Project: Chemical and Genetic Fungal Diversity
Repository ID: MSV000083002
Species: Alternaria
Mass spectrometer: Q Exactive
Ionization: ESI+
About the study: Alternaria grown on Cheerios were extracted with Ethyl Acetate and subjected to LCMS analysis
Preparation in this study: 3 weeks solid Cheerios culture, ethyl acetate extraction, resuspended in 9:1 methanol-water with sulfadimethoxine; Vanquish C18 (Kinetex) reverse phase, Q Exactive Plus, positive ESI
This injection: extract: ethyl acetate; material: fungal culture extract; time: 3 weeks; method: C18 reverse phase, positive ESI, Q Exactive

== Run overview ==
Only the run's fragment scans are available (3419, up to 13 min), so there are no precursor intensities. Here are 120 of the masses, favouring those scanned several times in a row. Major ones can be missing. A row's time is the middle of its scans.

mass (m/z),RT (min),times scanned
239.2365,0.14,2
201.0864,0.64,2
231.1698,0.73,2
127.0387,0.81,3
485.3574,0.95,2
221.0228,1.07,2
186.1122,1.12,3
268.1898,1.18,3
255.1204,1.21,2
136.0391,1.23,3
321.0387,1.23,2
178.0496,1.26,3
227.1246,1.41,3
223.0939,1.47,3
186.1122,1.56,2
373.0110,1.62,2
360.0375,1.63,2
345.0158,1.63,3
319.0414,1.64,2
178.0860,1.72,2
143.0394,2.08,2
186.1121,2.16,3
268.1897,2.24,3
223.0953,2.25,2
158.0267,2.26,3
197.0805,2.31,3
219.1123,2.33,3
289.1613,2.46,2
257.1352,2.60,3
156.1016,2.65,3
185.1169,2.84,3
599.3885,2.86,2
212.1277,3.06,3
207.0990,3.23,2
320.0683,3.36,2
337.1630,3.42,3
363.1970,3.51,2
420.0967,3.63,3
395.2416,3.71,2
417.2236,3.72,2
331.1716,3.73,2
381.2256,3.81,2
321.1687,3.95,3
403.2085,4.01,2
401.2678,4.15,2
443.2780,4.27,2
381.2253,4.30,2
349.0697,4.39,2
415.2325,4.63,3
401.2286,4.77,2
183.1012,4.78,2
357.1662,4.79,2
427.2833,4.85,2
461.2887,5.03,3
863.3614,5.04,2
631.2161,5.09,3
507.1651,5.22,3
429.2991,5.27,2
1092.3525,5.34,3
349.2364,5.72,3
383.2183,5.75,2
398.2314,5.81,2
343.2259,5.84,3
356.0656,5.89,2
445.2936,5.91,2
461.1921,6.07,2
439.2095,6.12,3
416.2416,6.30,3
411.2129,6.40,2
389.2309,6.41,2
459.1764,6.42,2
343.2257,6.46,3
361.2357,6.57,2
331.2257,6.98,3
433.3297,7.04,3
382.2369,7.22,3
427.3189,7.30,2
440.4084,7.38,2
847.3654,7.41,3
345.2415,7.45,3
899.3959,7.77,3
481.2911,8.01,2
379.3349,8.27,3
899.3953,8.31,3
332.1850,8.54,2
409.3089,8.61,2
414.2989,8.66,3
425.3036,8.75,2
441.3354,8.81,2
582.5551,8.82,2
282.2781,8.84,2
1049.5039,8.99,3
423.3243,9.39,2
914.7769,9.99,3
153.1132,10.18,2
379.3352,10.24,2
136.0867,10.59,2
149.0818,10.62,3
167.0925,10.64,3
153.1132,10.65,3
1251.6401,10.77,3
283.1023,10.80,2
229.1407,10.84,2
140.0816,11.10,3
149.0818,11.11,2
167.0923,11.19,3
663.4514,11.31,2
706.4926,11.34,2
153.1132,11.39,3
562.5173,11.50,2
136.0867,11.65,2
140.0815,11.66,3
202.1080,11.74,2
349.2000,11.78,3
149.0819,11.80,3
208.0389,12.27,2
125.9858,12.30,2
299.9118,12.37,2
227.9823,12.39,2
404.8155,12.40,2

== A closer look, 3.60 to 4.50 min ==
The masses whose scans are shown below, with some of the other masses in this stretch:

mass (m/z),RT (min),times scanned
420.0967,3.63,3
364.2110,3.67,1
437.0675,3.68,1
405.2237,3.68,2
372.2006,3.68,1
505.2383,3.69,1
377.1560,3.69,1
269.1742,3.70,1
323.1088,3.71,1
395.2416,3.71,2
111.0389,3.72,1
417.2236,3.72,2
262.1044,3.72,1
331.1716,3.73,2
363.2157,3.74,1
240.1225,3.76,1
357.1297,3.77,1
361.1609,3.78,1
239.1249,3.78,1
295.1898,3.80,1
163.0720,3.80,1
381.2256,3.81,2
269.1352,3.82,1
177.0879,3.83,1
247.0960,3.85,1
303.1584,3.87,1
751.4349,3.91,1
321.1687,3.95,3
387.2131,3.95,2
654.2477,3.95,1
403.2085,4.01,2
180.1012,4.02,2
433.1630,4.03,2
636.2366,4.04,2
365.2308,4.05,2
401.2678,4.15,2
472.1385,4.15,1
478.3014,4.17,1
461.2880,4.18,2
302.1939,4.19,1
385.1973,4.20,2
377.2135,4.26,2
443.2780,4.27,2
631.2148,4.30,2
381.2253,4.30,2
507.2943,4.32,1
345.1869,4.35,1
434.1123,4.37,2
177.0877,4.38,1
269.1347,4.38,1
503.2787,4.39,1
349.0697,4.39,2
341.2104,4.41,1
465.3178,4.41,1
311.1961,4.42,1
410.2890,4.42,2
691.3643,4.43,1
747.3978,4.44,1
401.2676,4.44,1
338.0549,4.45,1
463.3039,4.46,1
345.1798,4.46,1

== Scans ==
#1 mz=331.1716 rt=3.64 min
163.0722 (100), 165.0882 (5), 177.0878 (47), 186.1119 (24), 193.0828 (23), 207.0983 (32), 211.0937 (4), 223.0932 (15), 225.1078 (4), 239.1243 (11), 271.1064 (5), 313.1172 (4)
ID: Best ion formula, uncertain: C12H23N6O5+.
Structure candidates, most likely first: COCN(COC)c1nc(NC=O)nc(N(COC)COC)n1 as [M+H]+ (8%); COCN(CO)c1nc(N(CO)COC)nc(N(CO)COC)n1 as [M+H-H2O]+ (6%); COCN(CO)c1nc(N(CO)CO)nc(N(COC)COC)n1 as [M+H-H2O]+ (3%); none of these (83%)
Peaks: 239.1243 = C9H15N6O2+ (loss of C3H8O3); 211.0937 = C7H11N6O2+ (loss of C5H12O3); 186.1119 = C9H16NO3+ (loss of C3H7N5O2); 177.0878 = C7H9N6+; 165.0882 = C6H9N6+ (loss of C6H14O5); 163.0722 = C6H7N6+

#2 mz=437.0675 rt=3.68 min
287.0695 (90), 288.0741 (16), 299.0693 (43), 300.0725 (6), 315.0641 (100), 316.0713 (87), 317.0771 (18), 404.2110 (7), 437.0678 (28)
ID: Tentative formulas, best first: C15H21N2O9S2+, score 0.21. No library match.

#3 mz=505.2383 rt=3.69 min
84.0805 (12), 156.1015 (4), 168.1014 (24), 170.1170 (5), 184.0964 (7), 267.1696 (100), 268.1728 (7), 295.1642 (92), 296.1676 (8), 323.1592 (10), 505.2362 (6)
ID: Tentative formulas, best first: C22H37N2O11+, score 0.71; C23H41N2O6S2+, score 0.19. Top candidate: [M+H]+ of C22H36N2O11. If C22H37N2O11+: assigned ions: 323.1592 C16H23N2O5+, 295.1642 C15H23N2O4+, 267.1696 C14H23N2O3+, 184.0964 C9H14NO3+, 170.1170 C9H16NO2+, 168.1014 C9H14NO2+, 156.1015 C8H14NO2+, 84.0805 C5H10N+. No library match.

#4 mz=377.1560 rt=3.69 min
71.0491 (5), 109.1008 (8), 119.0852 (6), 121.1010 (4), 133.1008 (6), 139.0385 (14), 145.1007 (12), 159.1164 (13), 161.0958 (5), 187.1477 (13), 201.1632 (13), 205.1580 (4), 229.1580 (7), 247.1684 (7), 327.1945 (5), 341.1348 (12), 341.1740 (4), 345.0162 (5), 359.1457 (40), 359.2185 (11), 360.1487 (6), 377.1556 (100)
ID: Mass differences fit H2O to 359.1457, 2 H2O to 341.1348. Low-mass fragments fit 159.1164 C12H15+, 145.1007 C11H13+, 139.0385 C7H7O3+, 133.1008 C10H13+, 121.1010 C9H13+, 119.0852 C9H11+, 109.1008 C8H13+, 71.0491 C4H7O+. No formula scored well. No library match.

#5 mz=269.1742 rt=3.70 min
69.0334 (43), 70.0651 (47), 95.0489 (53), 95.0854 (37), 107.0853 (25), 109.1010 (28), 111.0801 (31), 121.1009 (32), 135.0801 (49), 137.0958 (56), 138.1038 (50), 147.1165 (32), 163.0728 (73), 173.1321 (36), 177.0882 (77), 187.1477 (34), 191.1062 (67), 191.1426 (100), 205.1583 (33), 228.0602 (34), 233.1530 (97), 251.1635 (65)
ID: Mass differences fit H2O to 251.1635, 2 H2O to 233.1530, CH2O2 + H2O to 205.1583. Low-mass fragments fit 147.1165 C11H15+, 137.0958 C9H13O+, 135.0801 C9H11O+, 121.1009 C9H13+, 111.0801 C7H11O+, 109.1010 C8H13+, 107.0853 C8H11+, 95.0854 C7H11+, 95.0489 C6H7O+, 70.0651 C4H8N+, 69.0334 C4H5O+. No formula scored well. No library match.

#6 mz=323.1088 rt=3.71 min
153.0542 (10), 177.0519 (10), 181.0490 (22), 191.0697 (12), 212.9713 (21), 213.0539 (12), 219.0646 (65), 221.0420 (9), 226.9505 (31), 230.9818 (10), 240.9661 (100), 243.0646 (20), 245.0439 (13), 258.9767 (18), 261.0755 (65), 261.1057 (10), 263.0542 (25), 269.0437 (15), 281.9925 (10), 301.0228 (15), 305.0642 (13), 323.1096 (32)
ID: Composition C14H20NaO7+; not identified further. A better scan would help confirm this.

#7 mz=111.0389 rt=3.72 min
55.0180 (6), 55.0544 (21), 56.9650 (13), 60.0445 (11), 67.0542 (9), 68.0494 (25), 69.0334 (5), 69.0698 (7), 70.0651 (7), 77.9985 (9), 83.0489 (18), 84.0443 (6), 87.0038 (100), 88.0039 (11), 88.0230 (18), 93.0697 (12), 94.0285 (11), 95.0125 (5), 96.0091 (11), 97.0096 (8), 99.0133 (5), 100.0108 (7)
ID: Low-mass fragments fit 60.0445 C2H6NO+. No formula scored well. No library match.

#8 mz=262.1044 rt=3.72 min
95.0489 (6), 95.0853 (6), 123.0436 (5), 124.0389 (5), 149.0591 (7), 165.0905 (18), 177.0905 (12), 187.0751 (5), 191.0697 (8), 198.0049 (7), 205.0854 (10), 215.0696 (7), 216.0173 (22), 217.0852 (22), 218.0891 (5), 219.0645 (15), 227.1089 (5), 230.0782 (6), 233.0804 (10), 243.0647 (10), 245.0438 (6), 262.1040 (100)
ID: C12H17NNaO4+; most likely C12H17NO4 as [M+Na]+. No structure assigned. A better scan would help confirm this.
Structure candidates for C12H17NO4 [M+Na]+, most likely first: Dihydroisoflavipucine, Cc1cc2c(c(=O)[nH]1)OC(C(O)CC(C)C)O2 (14%); none of these (86%)
Peaks: 262.1040 = precursor; 230.0782 = C11H13NNaO3+ (loss of CH4O); 205.0854 = C12H13O3+; 191.0697 = C11H11O3+; 187.0751 = C12H11O2+; 177.0905 = C11H13O2+ (loss of CH4NNaO2); 165.0905 = C10H13O2+ (loss of C2H4NNaO2); 149.0591 = C9H9O2+ (loss of C3H8NNaO2); 124.0389 = C6H6NO2+ (loss of C6H11NaO2); 123.0436 = C7H7O2+ (loss of C5H10NNaO2); 95.0853 = C7H11+ (loss of C5H6NNaO4); 95.0489 = C6H7O+ (loss of C6H10NNaO3)

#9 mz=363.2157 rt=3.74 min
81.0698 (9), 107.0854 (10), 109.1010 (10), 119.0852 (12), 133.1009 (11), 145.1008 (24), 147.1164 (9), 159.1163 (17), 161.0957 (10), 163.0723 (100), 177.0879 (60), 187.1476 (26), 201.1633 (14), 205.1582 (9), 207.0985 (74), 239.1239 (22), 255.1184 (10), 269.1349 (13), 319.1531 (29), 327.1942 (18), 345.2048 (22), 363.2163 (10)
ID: C21H31O5+; most likely C21H30O5 as [M+H]+. No structure assigned. Some main peaks are unassigned, so the spectrum may be mixed.

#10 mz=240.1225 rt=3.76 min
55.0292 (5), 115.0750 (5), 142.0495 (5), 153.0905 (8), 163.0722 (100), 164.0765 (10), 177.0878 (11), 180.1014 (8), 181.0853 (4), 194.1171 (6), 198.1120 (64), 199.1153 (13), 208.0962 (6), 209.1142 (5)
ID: Comes out with scan 8, and the two masses fit one molecule, C12H17NO4, as [M+Na]+ there and [M+H]+ here. That would make the ion C12H18NO4+.

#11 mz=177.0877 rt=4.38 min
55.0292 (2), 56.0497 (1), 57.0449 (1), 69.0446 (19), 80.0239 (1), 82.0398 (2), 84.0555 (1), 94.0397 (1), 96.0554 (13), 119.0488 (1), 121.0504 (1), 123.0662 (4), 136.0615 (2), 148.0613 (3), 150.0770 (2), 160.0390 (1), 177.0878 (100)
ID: C7H9N6+; most likely C7H8N6 as [M+H]+. No structure assigned.
Peaks: 177.0878 = precursor; 150.0770 = C6H8N5+ (loss of HCN); 148.0613 = C6H6N5+ (loss of CH3N); 136.0615 = C5H6N5+ (loss of C2H3N); 123.0662 = C5H7N4+ (loss of C2H2N2); 121.0504 = C5H5N4+ (loss of C2H4N2); 96.0554 = C4H6N3+ (loss of C3H3N3); 94.0397 = C4H4N3+ (loss of C3H5N3); 84.0555 = C3H6N3+ (loss of C4H3N3); 82.0398 = C3H4N3+ (loss of C4H5N3); 80.0239 = C3H2N3+ (loss of C4H7N3); 69.0446 = C3H5N2+ (loss of C4H4N4); 57.0449 = C2H5N2+ (loss of C5H4N4); 56.0497 = C3H6N+ (loss of C4H3N5); 55.0292 = C2H3N2+ (loss of C5H6N4)

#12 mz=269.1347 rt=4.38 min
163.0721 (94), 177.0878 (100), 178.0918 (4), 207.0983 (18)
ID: No formula scored well. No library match.

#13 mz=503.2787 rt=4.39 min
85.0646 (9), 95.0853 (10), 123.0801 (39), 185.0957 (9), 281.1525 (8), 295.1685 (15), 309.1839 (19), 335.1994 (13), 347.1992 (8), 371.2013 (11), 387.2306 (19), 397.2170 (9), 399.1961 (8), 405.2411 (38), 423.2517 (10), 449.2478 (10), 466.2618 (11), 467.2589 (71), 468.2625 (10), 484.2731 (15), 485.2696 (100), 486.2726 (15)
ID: Mass differences fit H2O to 485.2696, 2 H2O to 467.2589. Low-mass fragments fit 123.0801 C8H11O+, 95.0853 C7H11+, 85.0646 C5H9O+. Tentative formulas, best first: C29H40FO6+, score 0.09. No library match.

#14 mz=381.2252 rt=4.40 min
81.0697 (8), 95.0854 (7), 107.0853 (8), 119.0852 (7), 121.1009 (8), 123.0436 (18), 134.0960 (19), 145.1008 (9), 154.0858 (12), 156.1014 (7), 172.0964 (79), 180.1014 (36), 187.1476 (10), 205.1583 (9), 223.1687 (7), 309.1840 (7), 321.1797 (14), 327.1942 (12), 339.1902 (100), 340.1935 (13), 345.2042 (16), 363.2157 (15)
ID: C21H33O6+; most likely C21H32O6 as [M+H]+. No structure assigned. Some main peaks are unassigned, so the spectrum may be mixed.

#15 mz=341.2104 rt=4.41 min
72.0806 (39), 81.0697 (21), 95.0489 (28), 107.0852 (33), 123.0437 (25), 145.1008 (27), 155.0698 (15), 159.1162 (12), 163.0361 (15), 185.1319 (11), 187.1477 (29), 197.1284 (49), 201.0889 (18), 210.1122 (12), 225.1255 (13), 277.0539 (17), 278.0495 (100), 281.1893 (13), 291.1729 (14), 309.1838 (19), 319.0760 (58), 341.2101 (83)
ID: Composition C22H29O3+; not identified further.

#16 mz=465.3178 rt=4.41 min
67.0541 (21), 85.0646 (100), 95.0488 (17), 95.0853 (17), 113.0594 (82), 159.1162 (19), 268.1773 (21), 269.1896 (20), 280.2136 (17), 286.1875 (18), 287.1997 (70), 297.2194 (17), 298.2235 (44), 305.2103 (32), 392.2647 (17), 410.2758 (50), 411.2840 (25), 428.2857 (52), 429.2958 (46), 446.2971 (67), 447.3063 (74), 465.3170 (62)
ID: Mass differences fit H2O to 447.3063. Low-mass fragments fit 159.1162 C12H15+, 113.0594 C6H9O2+, 95.0853 C7H11+, 95.0488 C6H7O+, 85.0646 C5H9O+, 67.0541 C5H7+. No formula scored well. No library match.

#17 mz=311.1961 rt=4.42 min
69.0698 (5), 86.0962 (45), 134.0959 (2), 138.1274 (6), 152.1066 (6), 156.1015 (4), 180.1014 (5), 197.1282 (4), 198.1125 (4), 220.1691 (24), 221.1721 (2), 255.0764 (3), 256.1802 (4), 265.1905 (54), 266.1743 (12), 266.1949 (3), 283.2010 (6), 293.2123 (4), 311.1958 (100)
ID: Best ion formula, uncertain: C16H27N2O4+. A better scan would help confirm this.
Peaks: 311.1958 = precursor; 283.2010 = C15H27N2O3+ (loss of CO); 266.1743 = C15H24NO3+ (loss of CH3NO); 265.1905 = C15H25N2O2+ (loss of CH2O2); 220.1691 = C14H22NO+ (loss of C2H5NO3); 198.1125 = C10H16NO3+ (loss of C6H11NO); 197.1282 = C10H17N2O2+ (loss of C6H10O2); 180.1014 = C10H14NO2+ (loss of C6H13NO2); 156.1015 = C8H14NO2+ (loss of C8H13NO2); 152.1066 = C9H14NO+ (loss of C7H13NO3); 138.1274 = C9H16N+ (loss of C7H11NO4); 134.0959 = C9H12N+ (loss of C7H15NO4); 86.0962 = C5H12N+; 69.0698 = C5H9+

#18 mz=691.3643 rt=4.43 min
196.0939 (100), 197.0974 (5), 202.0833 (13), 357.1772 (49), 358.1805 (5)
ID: Best ion formula, uncertain: C36H52N4NaO8+. Likely class: Carboxylic acids and derivatives.
Structure candidates for C18H26N2O4 [2M+Na]+, most likely first: Simplicilliumtide H, CCC(C)C(NC(C)=O)C(=O)N(C)C(Cc1ccccc1)C(=O)O (17%); CC(=O)NC(CC(C)C)C(=O)N(C)C(Cc1ccccc1)C(=O)O (in silico) (10%); CC(NC(=O)C(C)(C)C)C(=O)N(C)C(Cc1ccccc1)C(=O)O (5%); none of these (68%)
Peaks: 202.0833 = C10H13NNaO2+; 196.0939 = C8H15NNaO3+

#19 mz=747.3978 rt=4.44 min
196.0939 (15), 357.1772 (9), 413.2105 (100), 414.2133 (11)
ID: Tentative formulas, best first: C46H55N2O7+, score 0.17. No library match.

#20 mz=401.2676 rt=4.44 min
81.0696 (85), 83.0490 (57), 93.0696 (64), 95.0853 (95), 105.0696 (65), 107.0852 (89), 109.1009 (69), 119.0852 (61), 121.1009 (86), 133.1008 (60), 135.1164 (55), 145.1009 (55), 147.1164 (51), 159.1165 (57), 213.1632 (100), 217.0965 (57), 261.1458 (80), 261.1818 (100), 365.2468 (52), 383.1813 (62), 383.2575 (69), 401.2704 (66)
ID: Mass differences fit H2O to 383.2575, 2 H2O to 365.2468. Low-mass fragments fit 159.1165 C12H15+, 147.1164 C11H15+, 145.1009 C11H13+, 135.1164 C10H15+, 133.1008 C10H13+, 121.1009 C9H13+, 119.0852 C9H11+, 109.1009 C8H13+, 107.0852 C8H11+, 105.0696 C8H9+, 95.0853 C7H11+, 93.0696 C7H9+, 83.0490 C5H7O+, 81.0696 C6H9+. No formula scored well. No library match.

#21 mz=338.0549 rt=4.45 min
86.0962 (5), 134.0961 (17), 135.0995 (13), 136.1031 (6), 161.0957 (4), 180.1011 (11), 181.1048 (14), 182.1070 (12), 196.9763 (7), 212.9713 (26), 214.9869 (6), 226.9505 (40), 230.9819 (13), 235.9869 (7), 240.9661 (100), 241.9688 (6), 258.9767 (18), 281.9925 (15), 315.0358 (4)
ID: Reads as inorganic or metal-containing ion. A better scan would help confirm this.

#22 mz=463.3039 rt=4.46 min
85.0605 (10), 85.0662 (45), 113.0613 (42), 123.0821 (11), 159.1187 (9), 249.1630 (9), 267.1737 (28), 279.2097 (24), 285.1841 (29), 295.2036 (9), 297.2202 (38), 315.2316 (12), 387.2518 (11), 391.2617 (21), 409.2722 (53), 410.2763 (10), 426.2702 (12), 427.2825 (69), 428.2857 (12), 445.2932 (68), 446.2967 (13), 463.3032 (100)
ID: C27H43O6+; most likely C27H42O6 as [M+H]+. No structure assigned. Likely class: Steroids and steroid derivatives.
Peaks: 463.3032 = precursor; 445.2932 = C27H41O5+ (loss of H2O); 427.2825 = C27H39O4+ (loss of 2 H2O); 409.2722 = C27H37O3+ (loss of 3 H2O); 391.2617 = C27H35O2+; 387.2518 = C24H35O4+ (loss of C3H8O2); 315.2316 = C21H31O2+ (loss of C6H12O4); 297.2202 = C21H29O+ (loss of C6H14O5); 285.1841 = C19H25O2+ (loss of C8H18O4); 249.1630 = C19H21+

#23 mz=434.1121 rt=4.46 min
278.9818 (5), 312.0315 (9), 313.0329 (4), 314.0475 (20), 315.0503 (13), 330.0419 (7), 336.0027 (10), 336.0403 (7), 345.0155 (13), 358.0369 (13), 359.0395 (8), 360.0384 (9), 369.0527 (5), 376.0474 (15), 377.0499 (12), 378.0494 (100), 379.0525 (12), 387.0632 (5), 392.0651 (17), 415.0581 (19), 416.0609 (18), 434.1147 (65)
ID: Mass differences fit C3H6 to 392.0651, C4H8 to 378.0494. No formula scored well. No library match.

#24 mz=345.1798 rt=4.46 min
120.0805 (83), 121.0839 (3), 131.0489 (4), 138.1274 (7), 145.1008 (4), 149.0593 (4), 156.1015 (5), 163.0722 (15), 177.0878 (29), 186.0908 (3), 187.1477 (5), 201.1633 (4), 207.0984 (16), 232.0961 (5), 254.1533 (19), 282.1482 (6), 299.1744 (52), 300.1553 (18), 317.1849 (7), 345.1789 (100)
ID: C19H25N2O4+; most likely C19H24N2O4 as [M+H]+. No structure assigned. Likely class: Carboxylic acids and derivatives.
Peaks: 345.1789 = precursor; 317.1849 = C18H25N2O3+ (loss of CO); 299.1744 = C18H23N2O2+ (loss of CH2O2); 282.1482 = C18H20NO2+ (loss of CH5NO2); 254.1533 = C17H20NO+ (loss of C2H5NO3); 232.0961 = C13H14NO3+ (loss of C6H11NO); 201.1633 = C15H21+ (loss of C4H4N2O4); 187.1477 = C14H19+ (loss of C5H6N2O4); 186.0908 = C12H12NO+ (loss of C7H13NO3); 156.1015 = C8H14NO2+ (loss of C11H11NO2); 149.0593 = C9H9O2+ (loss of C10H16N2O2); 145.1008 = C11H13+; 138.1274 = C9H16N+; 131.0489 = C9H7O+; 120.0805 = C8H10N+

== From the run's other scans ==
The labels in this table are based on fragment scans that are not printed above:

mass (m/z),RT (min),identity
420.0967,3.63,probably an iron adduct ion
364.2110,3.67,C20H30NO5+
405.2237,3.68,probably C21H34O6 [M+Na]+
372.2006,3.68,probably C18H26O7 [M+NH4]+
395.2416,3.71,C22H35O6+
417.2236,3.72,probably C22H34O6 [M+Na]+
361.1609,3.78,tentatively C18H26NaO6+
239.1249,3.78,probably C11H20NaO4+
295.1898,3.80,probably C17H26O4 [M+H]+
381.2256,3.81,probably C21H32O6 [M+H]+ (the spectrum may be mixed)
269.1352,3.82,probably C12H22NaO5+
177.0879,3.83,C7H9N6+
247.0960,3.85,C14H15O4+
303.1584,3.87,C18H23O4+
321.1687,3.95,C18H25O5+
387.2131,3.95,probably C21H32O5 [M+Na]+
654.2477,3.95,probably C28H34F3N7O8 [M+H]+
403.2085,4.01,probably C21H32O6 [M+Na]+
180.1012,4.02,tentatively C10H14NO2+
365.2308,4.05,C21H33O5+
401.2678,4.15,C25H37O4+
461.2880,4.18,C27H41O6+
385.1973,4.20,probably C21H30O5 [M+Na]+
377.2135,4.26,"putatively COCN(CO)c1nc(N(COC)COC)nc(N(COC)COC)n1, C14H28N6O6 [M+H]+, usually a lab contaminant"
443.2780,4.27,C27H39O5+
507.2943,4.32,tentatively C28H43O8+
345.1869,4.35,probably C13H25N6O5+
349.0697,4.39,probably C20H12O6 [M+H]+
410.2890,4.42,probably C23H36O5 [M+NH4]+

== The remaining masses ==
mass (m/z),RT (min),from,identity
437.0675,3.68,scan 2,unknown
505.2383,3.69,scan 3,unknown
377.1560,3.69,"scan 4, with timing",probably [M+Na]+ of the molecule that gives 372.2006 (C18H26O7)
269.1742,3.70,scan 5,unknown
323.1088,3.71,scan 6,probably C14H20NaO7+
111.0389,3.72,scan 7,unknown
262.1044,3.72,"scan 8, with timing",probably [M+Na]+ of the molecule that gives 240.1225 (C12H17NO4)
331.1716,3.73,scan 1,tentatively C12H23N6O5+
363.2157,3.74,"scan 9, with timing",probably [M+H-H2O]+ of the molecule that gives 381.2256 (C21H32O6)
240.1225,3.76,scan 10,probably C12H17NO4 [M+H]+ (the spectrum may be mixed)
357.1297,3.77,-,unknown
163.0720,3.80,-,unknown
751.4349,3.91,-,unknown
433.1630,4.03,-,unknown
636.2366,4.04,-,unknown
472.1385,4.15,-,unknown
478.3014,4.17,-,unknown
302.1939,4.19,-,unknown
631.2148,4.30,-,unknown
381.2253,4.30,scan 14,probably C21H32O6 [M+H]+ (the spectrum may be mixed)
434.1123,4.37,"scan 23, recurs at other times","unknown (perhaps background, or a peak's tail)"
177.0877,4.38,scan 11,probably C7H8N6 [M+H]+
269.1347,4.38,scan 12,unknown
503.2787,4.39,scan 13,unknown
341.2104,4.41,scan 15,probably C22H29O3+
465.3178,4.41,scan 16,unknown
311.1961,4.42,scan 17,tentatively C16H27N2O4+
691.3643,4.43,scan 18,tentatively C36H52N4NaO8+
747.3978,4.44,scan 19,unknown
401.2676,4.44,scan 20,unknown
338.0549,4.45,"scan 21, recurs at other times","probably an inorganic or metal-containing ion (perhaps background, or a peak's tail)"
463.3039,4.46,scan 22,probably C27H42O6 [M+H]+
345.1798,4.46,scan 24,probably C19H24N2O4 [M+H]+

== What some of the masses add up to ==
- At 3.68 min, 2 masses probably come from one molecule, C18H26O7: 372.2006 [M+NH4]+ and 377.1560 [M+Na]+.
- At 3.76 min, 2 masses probably come from one molecule, C12H17NO4: 240.1225 [M+H]+ and 262.1044 [M+Na]+.
- At 3.81 min, 2 masses probably come from one molecule, C21H32O6: 381.2256 [M+H]+ and 363.2157 [M+H-H2O]+.